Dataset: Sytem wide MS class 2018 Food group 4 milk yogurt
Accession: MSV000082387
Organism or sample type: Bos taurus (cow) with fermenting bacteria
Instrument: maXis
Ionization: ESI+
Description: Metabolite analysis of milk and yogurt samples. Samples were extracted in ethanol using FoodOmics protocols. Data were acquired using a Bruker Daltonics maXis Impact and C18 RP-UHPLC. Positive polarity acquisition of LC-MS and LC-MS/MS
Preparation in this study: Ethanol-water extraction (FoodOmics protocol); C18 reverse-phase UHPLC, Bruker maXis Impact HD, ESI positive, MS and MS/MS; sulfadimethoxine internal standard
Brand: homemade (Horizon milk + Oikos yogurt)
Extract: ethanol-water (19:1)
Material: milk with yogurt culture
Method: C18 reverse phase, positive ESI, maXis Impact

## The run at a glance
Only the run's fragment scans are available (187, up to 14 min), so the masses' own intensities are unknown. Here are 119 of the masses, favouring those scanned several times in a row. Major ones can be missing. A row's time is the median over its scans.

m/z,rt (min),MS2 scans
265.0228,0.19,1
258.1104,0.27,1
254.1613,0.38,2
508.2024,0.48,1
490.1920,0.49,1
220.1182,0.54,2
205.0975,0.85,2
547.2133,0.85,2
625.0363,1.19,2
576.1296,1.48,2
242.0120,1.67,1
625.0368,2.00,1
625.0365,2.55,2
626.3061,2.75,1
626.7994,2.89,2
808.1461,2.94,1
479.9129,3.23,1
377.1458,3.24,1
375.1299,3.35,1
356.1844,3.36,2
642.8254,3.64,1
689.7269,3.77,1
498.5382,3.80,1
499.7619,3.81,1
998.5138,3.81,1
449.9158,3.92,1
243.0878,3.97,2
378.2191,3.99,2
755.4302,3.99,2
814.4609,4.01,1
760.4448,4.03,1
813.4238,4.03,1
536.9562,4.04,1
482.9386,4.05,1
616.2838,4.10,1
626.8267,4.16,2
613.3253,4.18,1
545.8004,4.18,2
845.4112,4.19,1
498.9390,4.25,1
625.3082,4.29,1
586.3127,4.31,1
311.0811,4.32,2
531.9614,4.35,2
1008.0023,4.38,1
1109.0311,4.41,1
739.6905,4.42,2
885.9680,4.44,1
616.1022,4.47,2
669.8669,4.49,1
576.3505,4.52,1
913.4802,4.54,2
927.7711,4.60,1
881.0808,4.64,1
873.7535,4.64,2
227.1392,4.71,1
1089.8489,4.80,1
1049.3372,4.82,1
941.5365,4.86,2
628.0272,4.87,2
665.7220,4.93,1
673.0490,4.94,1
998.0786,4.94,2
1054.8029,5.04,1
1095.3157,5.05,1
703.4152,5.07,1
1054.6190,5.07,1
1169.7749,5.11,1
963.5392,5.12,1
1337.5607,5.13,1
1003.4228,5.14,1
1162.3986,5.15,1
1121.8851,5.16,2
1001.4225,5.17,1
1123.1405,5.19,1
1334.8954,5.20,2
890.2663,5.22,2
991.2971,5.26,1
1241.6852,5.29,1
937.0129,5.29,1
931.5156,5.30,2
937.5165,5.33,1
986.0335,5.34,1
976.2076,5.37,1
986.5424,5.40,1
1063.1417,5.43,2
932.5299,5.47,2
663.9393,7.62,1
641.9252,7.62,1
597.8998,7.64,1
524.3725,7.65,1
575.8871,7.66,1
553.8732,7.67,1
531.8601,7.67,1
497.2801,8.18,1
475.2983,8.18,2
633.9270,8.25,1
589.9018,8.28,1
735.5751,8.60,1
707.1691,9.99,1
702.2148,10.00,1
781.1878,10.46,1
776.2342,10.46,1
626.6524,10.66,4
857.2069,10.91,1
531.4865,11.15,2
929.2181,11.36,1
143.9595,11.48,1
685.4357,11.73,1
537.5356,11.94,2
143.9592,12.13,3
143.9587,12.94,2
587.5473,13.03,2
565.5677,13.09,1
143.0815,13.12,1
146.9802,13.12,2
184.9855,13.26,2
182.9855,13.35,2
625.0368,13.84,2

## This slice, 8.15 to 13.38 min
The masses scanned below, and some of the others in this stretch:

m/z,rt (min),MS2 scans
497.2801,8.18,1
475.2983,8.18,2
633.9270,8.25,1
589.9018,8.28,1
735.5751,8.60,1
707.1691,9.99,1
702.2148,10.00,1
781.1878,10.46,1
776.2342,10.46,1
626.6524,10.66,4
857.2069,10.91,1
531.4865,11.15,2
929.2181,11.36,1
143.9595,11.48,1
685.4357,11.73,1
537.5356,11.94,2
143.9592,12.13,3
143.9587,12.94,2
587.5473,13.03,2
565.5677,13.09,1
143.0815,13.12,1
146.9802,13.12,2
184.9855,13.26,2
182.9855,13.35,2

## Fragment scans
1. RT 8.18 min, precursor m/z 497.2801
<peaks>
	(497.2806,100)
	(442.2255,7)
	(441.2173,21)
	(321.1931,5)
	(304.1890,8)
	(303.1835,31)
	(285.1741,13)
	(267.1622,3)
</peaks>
Ion formula C28H43NaO4P+; adduct and structure open. Another ion of the same compound would help confirm this.

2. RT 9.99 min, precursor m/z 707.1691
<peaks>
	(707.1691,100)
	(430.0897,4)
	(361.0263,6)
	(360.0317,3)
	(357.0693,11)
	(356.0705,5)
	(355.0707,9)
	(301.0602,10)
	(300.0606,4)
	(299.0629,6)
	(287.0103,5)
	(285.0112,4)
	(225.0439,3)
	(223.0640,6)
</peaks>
Reads as siloxane background ion. A better scan would help confirm this. (p = 0.93)

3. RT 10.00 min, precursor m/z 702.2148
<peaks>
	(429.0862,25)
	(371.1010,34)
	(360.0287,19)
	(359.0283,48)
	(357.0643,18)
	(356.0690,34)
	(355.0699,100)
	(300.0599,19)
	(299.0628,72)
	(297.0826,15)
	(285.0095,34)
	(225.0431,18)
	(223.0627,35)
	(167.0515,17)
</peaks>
Reads as siloxane background ion. (p = 0.95)

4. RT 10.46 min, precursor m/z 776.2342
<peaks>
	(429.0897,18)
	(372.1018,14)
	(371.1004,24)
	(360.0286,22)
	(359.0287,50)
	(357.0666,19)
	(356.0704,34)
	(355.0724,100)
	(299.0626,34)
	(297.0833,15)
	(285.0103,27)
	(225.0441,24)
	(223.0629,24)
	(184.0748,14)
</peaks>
Reads as siloxane background ion. (p = 0.95)

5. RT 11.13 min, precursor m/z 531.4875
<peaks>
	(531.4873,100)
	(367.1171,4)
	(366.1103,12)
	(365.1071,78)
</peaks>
Ion formula C32H64N2NaO2+; adduct and structure open. Another ion of the same compound would help confirm this.

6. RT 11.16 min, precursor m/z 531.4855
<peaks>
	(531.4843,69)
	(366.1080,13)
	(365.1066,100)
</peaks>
Ion formula C32H64N2NaO2+; adduct and structure open. Another ion of the same compound would help confirm this. Much of the strong signal is not assigned to this ion.

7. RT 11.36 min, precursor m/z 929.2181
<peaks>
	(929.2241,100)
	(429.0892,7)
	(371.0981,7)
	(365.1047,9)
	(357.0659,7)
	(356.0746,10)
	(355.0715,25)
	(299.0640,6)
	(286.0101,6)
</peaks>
Reads as siloxane background ion. (p = 0.95)

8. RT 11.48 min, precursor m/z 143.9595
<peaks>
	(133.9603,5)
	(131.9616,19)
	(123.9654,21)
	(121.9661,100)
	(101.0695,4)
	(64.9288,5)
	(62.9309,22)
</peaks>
Reads as inorganic or metal-containing ion. (p = 0.80)

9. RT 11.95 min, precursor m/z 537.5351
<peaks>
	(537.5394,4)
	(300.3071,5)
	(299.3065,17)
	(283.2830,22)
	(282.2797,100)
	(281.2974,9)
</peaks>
[M+H]+ of C34H68N2O2; a weak lead is N-[2-(hexadecanoylamino)ethyl]hexadecanamide, CCCCCCCCCCCCCCCC(=O)NCCNC(=O)CCCCCCCCCCCCCCC or something close to it. (p = 0.68). Likely class: Fatty Acyls.
Fragment ions: 282.2797 C18H36NO+ | 299.3065 C18H39N2O+ | 537.5394 C34H69N2O2+ (precursor)

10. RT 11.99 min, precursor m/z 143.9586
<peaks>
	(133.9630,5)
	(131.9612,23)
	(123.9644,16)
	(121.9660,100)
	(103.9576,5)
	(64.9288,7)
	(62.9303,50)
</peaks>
Reads as inorganic or metal-containing ion. (p = 0.80)

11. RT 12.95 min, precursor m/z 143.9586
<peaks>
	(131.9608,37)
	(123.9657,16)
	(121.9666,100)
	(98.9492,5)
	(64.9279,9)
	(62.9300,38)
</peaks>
Reads as inorganic or metal-containing ion. (p = 0.80)

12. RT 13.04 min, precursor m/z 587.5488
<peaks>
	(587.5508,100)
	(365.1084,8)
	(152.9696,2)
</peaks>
Reads as inorganic or metal-containing ion. A better scan would help confirm this. (p = 0.78)

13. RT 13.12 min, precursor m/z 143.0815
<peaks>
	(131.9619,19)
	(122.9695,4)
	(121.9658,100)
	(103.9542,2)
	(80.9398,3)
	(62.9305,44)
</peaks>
Ion formula probably C6H11N2O2+. Much of the strong signal is not assigned to this ion.

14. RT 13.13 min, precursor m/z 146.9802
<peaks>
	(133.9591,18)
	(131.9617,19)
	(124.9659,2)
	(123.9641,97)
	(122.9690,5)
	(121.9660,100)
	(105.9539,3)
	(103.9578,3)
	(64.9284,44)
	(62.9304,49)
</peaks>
Reads as inorganic or metal-containing ion. (p = 0.80)

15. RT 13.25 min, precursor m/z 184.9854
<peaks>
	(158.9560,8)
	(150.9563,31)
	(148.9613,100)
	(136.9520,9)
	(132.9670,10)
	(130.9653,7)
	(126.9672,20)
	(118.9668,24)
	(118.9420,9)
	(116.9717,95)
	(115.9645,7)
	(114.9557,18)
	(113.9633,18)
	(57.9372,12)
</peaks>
Reads as inorganic or metal-containing ion. (p = 0.80)

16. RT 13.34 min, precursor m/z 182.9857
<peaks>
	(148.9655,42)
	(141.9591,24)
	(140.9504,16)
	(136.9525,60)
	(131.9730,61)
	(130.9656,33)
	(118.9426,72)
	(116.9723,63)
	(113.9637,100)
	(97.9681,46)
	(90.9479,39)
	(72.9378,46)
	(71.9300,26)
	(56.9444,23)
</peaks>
Reads as inorganic or metal-containing ion. (p = 0.80)

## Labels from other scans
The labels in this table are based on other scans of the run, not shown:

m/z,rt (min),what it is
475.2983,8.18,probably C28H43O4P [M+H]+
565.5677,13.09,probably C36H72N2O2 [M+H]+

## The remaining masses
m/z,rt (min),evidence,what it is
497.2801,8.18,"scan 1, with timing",probably [M+Na]+ of the molecule that gives 475.2983 (C28H43O4P)
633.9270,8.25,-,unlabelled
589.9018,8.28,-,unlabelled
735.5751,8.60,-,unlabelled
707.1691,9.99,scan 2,probably a siloxane background ion
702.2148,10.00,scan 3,probably a siloxane background ion
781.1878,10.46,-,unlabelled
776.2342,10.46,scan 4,probably a siloxane background ion
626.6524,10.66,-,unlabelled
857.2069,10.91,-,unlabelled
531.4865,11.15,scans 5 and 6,probably C32H64N2NaO2+
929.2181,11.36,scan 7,probably a siloxane background ion
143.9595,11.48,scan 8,probably an inorganic or metal-containing ion
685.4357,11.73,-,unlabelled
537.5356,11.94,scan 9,"tentatively N-[2-(hexadecanoylamino)ethyl]hexadecanamide or an isomer, C34H68N2O2 [M+H]+, usually a lab contaminant"
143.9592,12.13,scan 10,probably an inorganic or metal-containing ion
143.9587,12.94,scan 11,probably an inorganic or metal-containing ion
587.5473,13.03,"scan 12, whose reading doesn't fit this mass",unlabelled
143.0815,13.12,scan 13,tentatively C6H11N2O2+ (the spectrum may be mixed)
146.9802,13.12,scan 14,probably an inorganic or metal-containing ion
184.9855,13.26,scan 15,probably an inorganic or metal-containing ion
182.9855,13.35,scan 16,probably an inorganic or metal-containing ion

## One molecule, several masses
- At 8.18 min, 2 masses probably come from one molecule, C28H43O4P: 475.2983 [M+H]+ and 497.2801 [M+Na]+.